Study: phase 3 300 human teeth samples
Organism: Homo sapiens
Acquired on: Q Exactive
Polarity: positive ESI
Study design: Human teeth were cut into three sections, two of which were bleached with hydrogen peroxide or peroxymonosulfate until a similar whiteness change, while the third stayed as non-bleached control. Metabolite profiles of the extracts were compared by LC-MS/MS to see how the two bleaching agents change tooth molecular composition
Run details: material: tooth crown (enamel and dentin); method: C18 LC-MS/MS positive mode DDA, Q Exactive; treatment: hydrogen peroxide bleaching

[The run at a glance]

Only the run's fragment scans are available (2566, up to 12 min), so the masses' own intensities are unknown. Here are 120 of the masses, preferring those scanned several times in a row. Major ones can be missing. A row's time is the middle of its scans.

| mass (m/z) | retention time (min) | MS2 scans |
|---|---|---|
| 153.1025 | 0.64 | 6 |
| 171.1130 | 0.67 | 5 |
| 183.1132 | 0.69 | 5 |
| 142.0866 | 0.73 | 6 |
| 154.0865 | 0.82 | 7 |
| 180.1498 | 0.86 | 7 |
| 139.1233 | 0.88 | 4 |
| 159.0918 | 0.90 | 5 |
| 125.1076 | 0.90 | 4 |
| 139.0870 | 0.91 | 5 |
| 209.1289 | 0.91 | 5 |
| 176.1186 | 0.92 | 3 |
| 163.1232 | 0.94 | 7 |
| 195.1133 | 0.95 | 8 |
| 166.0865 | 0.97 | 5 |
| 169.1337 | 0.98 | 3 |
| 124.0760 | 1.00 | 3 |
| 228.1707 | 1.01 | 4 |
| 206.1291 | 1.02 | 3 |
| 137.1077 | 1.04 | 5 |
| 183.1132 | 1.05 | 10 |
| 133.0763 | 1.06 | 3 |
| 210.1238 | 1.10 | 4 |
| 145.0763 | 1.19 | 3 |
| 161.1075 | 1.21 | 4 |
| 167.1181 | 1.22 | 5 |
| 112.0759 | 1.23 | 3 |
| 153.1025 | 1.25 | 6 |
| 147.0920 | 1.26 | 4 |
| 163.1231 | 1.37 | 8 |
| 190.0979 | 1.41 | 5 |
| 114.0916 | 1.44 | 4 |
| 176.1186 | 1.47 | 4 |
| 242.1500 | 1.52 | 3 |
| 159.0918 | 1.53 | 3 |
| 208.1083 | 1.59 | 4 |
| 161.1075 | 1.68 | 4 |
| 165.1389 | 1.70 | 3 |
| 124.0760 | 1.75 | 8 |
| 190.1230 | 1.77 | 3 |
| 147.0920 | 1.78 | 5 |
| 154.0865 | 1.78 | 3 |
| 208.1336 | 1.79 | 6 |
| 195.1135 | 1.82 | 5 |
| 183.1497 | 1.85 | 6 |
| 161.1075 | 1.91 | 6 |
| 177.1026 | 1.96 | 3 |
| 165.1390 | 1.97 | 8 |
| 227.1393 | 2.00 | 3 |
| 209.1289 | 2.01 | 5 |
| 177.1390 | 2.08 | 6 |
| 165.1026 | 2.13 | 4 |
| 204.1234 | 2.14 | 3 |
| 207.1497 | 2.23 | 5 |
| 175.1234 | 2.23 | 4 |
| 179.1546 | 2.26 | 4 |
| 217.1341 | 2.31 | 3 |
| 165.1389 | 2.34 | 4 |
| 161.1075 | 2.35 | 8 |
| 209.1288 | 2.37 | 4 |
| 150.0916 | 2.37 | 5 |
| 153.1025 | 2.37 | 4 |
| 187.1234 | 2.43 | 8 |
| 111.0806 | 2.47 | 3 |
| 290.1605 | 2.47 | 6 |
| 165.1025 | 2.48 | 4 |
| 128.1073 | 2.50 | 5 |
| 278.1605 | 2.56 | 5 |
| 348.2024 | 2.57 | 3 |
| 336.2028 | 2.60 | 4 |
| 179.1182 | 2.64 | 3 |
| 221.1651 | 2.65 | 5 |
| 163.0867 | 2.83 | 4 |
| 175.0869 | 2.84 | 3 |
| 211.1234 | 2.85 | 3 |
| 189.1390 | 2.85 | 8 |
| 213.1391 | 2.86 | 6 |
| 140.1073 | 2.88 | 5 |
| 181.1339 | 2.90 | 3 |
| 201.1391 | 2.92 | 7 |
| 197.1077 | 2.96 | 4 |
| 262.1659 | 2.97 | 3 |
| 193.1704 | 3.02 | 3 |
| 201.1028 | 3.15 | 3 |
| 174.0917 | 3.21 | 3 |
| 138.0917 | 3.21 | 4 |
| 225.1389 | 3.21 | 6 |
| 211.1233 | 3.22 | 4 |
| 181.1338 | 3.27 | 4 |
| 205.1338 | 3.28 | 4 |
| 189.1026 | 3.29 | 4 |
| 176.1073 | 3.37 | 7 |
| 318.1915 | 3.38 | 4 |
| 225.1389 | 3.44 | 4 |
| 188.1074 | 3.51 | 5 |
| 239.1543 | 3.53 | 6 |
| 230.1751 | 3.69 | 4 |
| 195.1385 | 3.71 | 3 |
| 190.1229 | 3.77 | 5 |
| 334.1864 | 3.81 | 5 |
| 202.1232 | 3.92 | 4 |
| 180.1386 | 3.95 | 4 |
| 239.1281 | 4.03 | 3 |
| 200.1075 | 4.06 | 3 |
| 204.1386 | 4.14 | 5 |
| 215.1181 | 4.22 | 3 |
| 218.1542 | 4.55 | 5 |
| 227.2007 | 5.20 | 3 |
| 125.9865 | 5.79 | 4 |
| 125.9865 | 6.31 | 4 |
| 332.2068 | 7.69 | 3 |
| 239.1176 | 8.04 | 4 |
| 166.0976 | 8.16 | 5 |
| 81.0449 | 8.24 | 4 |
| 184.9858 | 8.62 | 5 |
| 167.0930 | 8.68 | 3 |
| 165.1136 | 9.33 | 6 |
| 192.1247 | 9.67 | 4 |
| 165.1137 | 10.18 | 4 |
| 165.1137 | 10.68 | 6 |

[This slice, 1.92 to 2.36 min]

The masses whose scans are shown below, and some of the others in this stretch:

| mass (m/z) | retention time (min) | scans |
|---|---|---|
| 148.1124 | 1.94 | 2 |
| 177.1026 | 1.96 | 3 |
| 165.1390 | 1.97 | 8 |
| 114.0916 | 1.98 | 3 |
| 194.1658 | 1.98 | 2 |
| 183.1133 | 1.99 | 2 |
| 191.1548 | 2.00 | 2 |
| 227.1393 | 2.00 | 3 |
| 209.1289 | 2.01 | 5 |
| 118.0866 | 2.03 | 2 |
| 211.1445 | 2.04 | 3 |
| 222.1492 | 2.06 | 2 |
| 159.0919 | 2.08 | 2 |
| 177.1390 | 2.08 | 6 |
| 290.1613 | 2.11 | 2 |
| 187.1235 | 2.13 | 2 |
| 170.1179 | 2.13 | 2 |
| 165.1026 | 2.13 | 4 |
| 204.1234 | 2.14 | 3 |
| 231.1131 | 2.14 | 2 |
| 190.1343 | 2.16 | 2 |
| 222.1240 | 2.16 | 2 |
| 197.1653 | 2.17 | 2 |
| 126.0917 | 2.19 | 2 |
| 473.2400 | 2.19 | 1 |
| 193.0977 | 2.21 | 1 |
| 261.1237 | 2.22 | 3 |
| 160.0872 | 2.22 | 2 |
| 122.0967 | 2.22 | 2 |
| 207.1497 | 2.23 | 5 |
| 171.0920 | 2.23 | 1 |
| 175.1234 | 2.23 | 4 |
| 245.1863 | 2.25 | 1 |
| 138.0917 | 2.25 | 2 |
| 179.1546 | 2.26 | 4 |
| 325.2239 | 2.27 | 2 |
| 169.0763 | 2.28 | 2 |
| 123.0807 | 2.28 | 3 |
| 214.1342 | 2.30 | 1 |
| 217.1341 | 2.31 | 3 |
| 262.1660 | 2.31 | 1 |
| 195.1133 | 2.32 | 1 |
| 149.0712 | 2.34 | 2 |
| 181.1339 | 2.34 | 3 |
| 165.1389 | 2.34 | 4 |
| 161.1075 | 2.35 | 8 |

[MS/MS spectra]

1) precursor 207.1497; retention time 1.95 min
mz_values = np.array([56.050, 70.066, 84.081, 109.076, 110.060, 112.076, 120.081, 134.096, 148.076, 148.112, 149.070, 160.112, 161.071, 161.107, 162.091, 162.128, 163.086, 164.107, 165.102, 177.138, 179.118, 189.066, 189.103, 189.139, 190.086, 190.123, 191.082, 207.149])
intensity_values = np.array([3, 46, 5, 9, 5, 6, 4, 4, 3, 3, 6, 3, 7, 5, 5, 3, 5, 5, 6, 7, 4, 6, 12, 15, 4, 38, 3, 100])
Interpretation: Composition C12H19N2O+; not identified further.
Peaks:
  56.050 C3H6N+
  70.066 C4H8N+
  84.081 C5H10N+
  109.076 C6H9N2+ loss of C6H10O
  110.060 C6H8NO+ loss of C6H11N
  112.076 C6H10NO+ loss of C6H9N
  120.081 C8H10N+ loss of C4H9NO
  134.096 C9H12N+ loss of C3H7NO
  148.076 C9H10NO+ loss of C3H9N
  148.112 C10H14N+ loss of C2H5NO
  149.070 C8H9N2O+ loss of C4H10
  160.112 C11H14N+ loss of CH5NO
  161.107 C10H13N2+ loss of C2H6O
  162.091 C10H12NO+ loss of C2H7N
  162.128 C11H16N+ loss of CH3NO
  163.086 C9H11N2O+ loss of C3H8
  164.107 C10H14NO+ loss of C2H5N
  165.102 C9H13N2O+ loss of C3H6
  177.138 C11H17N2+ loss of CH2O
  179.118 C10H15N2O+ loss of C2H4
  189.139 C12H17N2+ loss of H2O
  190.123 C12H16NO+ loss of NH3
  207.149 C12H19N2O+ (precursor)

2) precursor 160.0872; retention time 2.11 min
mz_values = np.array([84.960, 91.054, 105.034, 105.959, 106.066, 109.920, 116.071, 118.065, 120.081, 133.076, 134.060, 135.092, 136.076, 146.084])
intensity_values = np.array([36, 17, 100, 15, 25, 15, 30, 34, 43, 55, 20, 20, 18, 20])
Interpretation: Reads as inorganic or metal-containing ion. A better scan would help confirm this.

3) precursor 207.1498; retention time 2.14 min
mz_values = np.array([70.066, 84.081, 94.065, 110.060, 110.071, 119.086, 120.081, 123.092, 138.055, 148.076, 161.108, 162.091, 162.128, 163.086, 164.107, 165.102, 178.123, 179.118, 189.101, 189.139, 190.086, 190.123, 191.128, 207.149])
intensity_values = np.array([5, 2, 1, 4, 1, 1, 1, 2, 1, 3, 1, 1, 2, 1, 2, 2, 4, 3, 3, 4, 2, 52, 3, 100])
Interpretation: Composition C12H19N2O+; not identified further.
Peaks:
  70.066 C4H8N+
  110.060 C6H8NO+ loss of C6H11N
  148.076 C9H10NO+ loss of C3H9N
  162.128 C11H16N+ loss of CH3NO
  165.102 C9H13N2O+ loss of C3H6
  178.123 C11H16NO+ loss of CH3N
  179.118 C10H15N2O+ loss of C2H4
  189.139 C12H17N2+ loss of H2O
  190.123 C12H16NO+ loss of NH3
  207.149 C12H19N2O+ (precursor)

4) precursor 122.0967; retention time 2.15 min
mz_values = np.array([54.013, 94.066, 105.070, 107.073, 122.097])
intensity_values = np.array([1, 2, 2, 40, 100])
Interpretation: Ion C8H12N+, likely [M+H]+ of C8H11N; structure open.
Peaks:
  94.066 C6H8N+ loss of C2H4
  105.070 C8H9+ loss of NH3
  107.073 C7H9N+•
  122.097 C8H12N+ (precursor)
Possible structures for C8H11N [M+H]+ (probability):
  2,4-Dimethylaniline, Cc1ccc(N)c(C)c1 (0.32)
  3,5-Xylidine, Cc1cc(C)cc(N)c1 (0.08)
  3,4-Dimethylaniline, Cc1ccc(N)cc1C (0.07)
  other (0.53)

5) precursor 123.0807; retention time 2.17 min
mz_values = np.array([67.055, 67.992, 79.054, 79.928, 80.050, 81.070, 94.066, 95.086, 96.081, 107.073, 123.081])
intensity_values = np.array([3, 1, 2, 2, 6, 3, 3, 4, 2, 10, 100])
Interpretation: Ion C8H11O+, likely [M+H]+ of C8H10O; structure open.

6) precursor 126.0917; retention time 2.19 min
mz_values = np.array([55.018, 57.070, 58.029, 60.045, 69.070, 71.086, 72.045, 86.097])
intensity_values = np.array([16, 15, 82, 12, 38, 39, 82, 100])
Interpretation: Best ion formula, uncertain: C7H12NO+.
Peaks:
  55.018 C3H3O+ loss of C4H9N
  57.070 C4H9+ loss of C3H3NO
  58.029 C2H4NO+ loss of C5H8
  60.045 C2H6NO+ loss of C5H6
  69.070 C5H9+ loss of C2H3NO
  71.086 C5H11+ loss of C2HNO
  72.045 C3H6NO+ loss of C4H6

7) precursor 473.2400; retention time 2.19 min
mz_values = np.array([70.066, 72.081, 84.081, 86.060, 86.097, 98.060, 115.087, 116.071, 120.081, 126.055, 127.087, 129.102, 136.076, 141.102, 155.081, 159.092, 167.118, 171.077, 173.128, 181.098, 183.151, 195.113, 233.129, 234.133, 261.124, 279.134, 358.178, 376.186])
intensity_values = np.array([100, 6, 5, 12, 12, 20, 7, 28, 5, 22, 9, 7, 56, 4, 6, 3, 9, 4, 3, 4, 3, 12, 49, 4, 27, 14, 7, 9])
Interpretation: Ion C24H33N4O6+, likely [M+H]+ of C24H32N4O6; structure open. Class: Polypeptides.
Peaks:
  70.066 C4H8N+
  72.081 C4H10N+
  84.081 C5H10N+
  86.060 C4H8NO+
  86.097 C5H12N+
  98.060 C5H8NO+
  115.087 C5H11N2O+
  116.071 C5H10NO2+
  120.081 C8H10N+
  126.055 C6H8NO2+
  127.087 C6H11N2O+
  129.102 C6H13N2O+
  136.076 C8H10NO+
  141.102 C7H13N2O+
  155.081 C7H11N2O2+
  167.118 C9H15N2O+
  171.077 C7H11N2O3+
  181.098 C9H13N2O2+
  195.113 C10H15N2O2+
  233.129 C13H17N2O2+
  261.124 C14H17N2O3+
  279.134 C14H19N2O4+
  358.178 C19H24N3O4+
Possible structures for C24H32N4O6 [M+H]+ (probability):
  O=C(O)C1CCCN1C(=O)C(Cc1ccc(O)cc1)NC(=O)C1CCCN1C(=O)C1CCCN1 (in silico) (0.13)
  other (0.87)

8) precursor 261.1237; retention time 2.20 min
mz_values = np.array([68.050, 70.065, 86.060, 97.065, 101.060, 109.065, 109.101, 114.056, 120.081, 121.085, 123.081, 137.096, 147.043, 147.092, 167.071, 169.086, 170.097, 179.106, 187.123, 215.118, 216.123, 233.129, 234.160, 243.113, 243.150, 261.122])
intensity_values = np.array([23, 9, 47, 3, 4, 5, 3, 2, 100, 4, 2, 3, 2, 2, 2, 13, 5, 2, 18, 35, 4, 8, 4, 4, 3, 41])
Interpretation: Composition C14H17N2O3+; not identified further.
Peaks:
  68.050 C4H6N+
  70.065 C4H8N+
  86.060 C4H8NO+
  101.060 C5H9O2+
  109.065 C7H9O+
  120.081 C8H10N+
  169.086 C9H13O3+ loss of C5H4N2
  170.097 C12H12N+ loss of C2H5NO3
  187.123 C12H15N2+ loss of C2H2O3
  215.118 C13H15N2O+ loss of CH2O2
  233.129 C13H17N2O2+ loss of CO
  243.113 C14H15N2O2+ loss of H2O
  261.122 C14H17N2O3+ (precursor)

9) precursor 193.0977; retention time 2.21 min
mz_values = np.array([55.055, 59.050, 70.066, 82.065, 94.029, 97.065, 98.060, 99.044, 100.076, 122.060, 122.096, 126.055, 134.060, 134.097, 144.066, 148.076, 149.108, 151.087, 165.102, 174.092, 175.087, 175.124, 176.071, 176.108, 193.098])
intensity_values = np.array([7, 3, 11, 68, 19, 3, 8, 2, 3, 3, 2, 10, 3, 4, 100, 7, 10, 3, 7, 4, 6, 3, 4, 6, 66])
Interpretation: Best ion formula, uncertain: C10H13N2O2+.
Peaks:
  55.055 C4H7+
  70.066 C4H8N+
  82.065 C5H8N+
  94.029 C5H4NO+ loss of C5H9NO
  98.060 C5H8NO+ loss of C5H5NO
  126.055 C6H8NO2+ loss of C4H5N
  148.076 C9H10NO+ loss of CH3NO
  149.108 C9H13N2+ loss of CO2
  165.102 C9H13N2O+ loss of CO
  175.087 C10H11N2O+ loss of H2O
  176.071 C10H10NO2+ loss of NH3
  193.098 C10H13N2O2+ (precursor)

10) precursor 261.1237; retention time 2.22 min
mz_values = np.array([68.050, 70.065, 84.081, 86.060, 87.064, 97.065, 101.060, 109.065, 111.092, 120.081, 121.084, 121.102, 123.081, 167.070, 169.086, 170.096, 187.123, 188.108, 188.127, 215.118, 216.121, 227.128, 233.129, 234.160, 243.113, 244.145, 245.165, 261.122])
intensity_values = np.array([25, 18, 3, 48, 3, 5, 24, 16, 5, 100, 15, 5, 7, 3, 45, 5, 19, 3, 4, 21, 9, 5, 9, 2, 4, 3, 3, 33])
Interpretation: Composition C14H17N2O3+; not identified further.
Peaks:
  68.050 C4H6N+
  70.065 C4H8N+
  86.060 C4H8NO+
  97.065 C6H9O+
  101.060 C5H9O2+
  109.065 C7H9O+
  111.092 C6H11N2+
  120.081 C8H10N+
  121.102 C9H13+
  123.081 C8H11O+
  169.086 C9H13O3+ loss of C5H4N2
  170.096 C12H12N+ loss of C2H5NO3
  187.123 C12H15N2+ loss of C2H2O3
  215.118 C13H15N2O+ loss of CH2O2
  233.129 C13H17N2O2+ loss of CO
  261.122 C14H17N2O3+ (precursor)

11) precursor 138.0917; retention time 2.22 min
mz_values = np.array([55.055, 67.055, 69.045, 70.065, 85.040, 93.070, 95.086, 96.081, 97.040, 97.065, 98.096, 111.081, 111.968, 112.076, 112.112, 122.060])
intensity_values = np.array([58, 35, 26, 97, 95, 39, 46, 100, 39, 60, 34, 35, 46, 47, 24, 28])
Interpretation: Composition C8H12NO+; not identified further.
Peaks:
  55.055 C4H7+ loss of C4H5NO
  67.055 C5H7+ loss of C3H5NO
  70.065 C4H8N+ loss of C4H4O
  93.070 C7H9+ loss of CH3NO
  95.086 C7H11+ loss of HNCO
  96.081 C6H10N+ loss of C2H2O
  97.065 C6H9O+ loss of C2H3N
  111.081 C7H11O+ loss of HCN
  112.076 C6H10NO+ loss of C2H2
  122.060 C7H8NO+ loss of CH4

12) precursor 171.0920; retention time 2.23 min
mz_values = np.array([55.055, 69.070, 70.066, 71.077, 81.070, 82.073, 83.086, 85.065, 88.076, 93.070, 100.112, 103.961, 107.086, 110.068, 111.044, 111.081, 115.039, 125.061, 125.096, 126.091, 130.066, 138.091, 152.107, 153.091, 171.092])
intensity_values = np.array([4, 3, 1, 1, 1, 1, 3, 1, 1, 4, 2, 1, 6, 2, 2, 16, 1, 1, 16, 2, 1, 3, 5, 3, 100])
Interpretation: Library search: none. Formula: undetermined. Small ions: 130.066 C9H8N+, 107.086 C8H11+, 93.070 C7H9+, 83.086 C6H11+, 81.070 C6H9+, 69.070 C5H9+, 55.055 C4H7+.

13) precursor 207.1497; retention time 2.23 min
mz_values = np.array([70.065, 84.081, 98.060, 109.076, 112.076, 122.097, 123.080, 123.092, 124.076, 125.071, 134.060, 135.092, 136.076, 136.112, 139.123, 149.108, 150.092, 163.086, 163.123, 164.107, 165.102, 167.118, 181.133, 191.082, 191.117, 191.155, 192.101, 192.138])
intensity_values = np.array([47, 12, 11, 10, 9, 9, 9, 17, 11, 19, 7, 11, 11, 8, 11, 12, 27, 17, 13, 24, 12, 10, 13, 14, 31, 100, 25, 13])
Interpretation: Best ion formula, uncertain: C12H19N2O+. A better scan would help confirm this.
Peaks:
  70.065 C4H8N+
  84.081 C5H10N+
  98.060 C5H8NO+
  109.076 C6H9N2+ loss of C6H10O
  112.076 C6H10NO+ loss of C6H9N
  122.097 C8H12N+ loss of C4H7NO
  123.080 C8H11O+ loss of C4H8N2
  123.092 C7H11N2+ loss of C5H8O
  124.076 C7H10NO+ loss of C5H9N
  125.071 C6H9N2O+ loss of C6H10
  134.060 C8H8NO+ loss of C4H11N
  135.092 C8H11N2+ loss of C4H8O
  136.076 C8H10NO+ loss of C4H9N
  136.112 C9H14N+ loss of C3H5NO
  139.123 C8H15N2+ loss of C4H4O
  149.108 C9H13N2+ loss of C3H6O
  150.092 C9H12NO+ loss of C3H7N
  163.086 C9H11N2O+ loss of C3H8
  163.123 C10H15N2+ loss of C2H4O
  164.107 C10H14NO+ loss of C2H5N
  165.102 C9H13N2O+ loss of C3H6
  167.118 C9H15N2O+ loss of C3H4
  181.133 C10H17N2O+ loss of C2H2

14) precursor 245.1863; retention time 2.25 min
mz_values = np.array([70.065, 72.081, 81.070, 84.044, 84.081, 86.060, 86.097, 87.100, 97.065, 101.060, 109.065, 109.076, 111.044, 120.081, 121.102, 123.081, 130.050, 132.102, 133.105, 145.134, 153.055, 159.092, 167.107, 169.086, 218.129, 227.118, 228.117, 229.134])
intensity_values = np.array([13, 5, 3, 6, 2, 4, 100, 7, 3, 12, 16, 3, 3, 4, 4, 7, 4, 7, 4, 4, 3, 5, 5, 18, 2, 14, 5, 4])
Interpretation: [M+H]+ of C12H24N2O3; a weak lead is Leucylleucine, CC(C)CC(N)C(=O)NC(CC(C)C)C(=O)O or something close to it.
Peaks:
  70.065 C4H8N+
  72.081 C4H10N+
  84.044 C4H6NO+
  86.097 C5H12N+
  101.060 C5H9O2+
  109.065 C7H9O+
  121.102 C9H13+
  123.081 C8H11O+
  130.050 C5H8NO3+
  132.102 C6H14NO2+
  145.134 C7H17N2O+
  167.107 C10H15O2+

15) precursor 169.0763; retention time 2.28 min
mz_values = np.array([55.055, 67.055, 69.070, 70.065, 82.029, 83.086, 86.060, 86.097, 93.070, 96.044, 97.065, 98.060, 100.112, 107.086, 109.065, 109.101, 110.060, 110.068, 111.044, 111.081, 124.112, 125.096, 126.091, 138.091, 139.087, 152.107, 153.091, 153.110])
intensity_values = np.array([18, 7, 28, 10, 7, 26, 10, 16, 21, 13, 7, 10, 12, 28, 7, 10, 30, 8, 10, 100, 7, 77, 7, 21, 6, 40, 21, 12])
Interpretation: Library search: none. Formula: undetermined. Small ions: 109.101 C8H13+, 107.086 C8H11+, 93.070 C7H9+, 83.086 C6H11+, 69.070 C5H9+.

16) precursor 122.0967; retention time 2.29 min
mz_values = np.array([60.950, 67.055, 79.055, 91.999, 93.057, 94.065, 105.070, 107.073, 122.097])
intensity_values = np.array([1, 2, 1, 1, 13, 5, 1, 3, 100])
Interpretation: Ion C8H12N+, likely [M+H]+ of C8H11N; structure open.
Peaks:
  67.055 C5H7+ loss of C3H5N
  79.055 C6H7+ loss of C2H5N
  93.057 C6H7N+•
  94.065 C6H8N+ loss of C2H4
  105.070 C8H9+ loss of NH3
  107.073 C7H9N+•
  122.097 C8H12N+ (precursor)
Possible structures for C8H11N [M+H]+ (probability):
  N-ethylaniline, CCNc1ccccc1 (0.29)
  4-ethylaniline, CCc1ccc(N)cc1 (0.08)
  other (0.63)

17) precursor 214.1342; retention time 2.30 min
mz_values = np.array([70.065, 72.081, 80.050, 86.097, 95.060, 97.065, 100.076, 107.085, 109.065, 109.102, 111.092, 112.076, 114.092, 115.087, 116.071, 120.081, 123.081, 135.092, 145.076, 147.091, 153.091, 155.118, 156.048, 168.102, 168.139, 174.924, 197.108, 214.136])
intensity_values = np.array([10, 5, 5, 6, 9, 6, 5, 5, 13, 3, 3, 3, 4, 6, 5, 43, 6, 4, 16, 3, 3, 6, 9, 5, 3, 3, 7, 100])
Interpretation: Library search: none. Formula: undetermined. Mass differences fit NH3 to 197.108. Small ions: 147.091 C9H11N2+, 145.076 C9H9N2+, 135.092 C8H11N2+, 120.081 C8H10N+, 107.085 C8H11+, 95.060 C5H7N2+, 86.097 C5H12N+, 80.050 C5H6N+, 72.081 C4H10N+, 70.065 C4H8N+. Often a marker: 120.081 (phenylalanine immonium), 70.065 (proline immonium); isomers are possible.

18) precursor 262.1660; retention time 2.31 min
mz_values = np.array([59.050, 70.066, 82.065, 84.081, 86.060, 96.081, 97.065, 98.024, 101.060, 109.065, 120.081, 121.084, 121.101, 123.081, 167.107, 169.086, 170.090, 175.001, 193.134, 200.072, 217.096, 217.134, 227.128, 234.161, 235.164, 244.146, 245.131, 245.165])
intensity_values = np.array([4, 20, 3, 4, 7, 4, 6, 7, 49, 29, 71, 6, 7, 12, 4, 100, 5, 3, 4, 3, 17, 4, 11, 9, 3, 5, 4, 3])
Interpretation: Best ion formula, uncertain: C12H24NO5+.
Peaks:
  97.065 C6H9O+
  101.060 C5H9O2+
  109.065 C7H9O+
  121.101 C9H13+
  123.081 C8H11O+
  167.107 C10H15O2+
  169.086 C9H13O3+
  227.128 C12H19O4+ loss of H2O + NH3

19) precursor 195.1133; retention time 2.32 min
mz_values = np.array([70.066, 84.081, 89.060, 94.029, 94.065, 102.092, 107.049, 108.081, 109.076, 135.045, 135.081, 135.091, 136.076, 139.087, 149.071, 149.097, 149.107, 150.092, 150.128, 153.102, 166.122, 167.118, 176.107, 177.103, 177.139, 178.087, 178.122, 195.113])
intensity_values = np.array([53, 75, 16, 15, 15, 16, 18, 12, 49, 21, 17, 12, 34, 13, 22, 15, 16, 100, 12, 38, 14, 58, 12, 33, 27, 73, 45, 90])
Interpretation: Composition C10H15N2O2+; not identified further.
Peaks:
  70.066 C4H8N+
  84.081 C5H10N+
  94.029 C5H4NO+
  94.065 C6H8N+
  102.092 C5H12NO+ loss of C5H3NO
  107.049 C7H7O+ loss of C3H8N2O
  108.081 C7H10N+ loss of C3H5NO2
  109.076 C6H9N2+ loss of C4H6O2
  135.045 C8H7O2+ loss of C2H8N2
  135.081 C9H11O+ loss of CH4N2O
  135.091 C8H11N2+ loss of C2H4O2
  136.076 C8H10NO+ loss of C2H5NO
  139.087 C7H11N2O+ loss of C3H4O
  149.071 C8H9N2O+ loss of C2H6O
  149.107 C9H13N2+ loss of CH2O2
  150.092 C9H12NO+ loss of CH3NO
  153.102 C8H13N2O+ loss of C2H2O
  167.118 C9H15N2O+ loss of CO
  177.103 C10H13N2O+ loss of H2O
  178.087 C10H12NO2+ loss of NH3
  195.113 C10H15N2O2+ (precursor)

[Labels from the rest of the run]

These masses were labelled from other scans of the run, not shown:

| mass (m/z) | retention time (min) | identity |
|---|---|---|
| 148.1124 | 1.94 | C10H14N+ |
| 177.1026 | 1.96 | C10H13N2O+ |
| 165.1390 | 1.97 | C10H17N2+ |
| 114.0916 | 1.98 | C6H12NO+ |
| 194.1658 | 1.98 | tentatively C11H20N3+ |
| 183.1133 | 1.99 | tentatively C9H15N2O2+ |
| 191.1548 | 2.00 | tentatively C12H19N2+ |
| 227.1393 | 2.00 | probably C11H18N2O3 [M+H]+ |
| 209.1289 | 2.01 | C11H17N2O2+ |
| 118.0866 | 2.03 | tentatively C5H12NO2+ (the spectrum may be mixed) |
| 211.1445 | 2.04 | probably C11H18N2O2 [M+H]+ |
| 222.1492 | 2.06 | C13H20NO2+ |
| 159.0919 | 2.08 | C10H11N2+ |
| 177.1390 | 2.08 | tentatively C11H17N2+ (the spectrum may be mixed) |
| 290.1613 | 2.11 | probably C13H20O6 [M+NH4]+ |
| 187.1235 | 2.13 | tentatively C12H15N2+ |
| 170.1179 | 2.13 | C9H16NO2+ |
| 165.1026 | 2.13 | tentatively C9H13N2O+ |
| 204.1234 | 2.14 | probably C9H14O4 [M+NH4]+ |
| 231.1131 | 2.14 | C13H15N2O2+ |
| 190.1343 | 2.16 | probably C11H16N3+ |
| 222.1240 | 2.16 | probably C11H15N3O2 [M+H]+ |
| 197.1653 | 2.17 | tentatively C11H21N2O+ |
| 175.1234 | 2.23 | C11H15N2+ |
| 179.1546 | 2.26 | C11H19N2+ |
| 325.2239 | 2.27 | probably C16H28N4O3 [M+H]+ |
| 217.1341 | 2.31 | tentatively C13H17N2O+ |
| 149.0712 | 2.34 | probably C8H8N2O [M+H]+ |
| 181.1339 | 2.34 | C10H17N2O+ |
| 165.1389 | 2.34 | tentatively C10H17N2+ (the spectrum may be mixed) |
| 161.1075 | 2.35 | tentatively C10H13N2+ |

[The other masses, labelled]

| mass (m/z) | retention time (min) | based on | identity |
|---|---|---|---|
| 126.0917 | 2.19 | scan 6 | tentatively C7H12NO+ |
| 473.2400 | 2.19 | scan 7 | probably C24H32N4O6 [M+H]+ |
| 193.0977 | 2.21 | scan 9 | tentatively C10H13N2O2+ |
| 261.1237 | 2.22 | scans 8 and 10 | C14H17N2O3+ |
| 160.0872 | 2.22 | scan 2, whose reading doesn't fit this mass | not assigned |
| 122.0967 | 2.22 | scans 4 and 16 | probably C8H11N [M+H]+ |
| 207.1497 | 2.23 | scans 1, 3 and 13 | C12H19N2O+ |
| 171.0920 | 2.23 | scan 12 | not assigned |
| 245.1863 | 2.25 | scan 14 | tentatively Leucylleucine or an isomer, C12H24N2O3 [M+H]+ |
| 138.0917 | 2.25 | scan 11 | C8H12NO+ |
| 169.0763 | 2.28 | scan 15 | not assigned |
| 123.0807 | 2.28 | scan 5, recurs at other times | probably C8H10O [M+H]+ (perhaps background, or a peak's tail) |
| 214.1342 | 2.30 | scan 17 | not assigned |
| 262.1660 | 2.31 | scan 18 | tentatively C12H24NO5+ |
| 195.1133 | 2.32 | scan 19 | C10H15N2O2+ |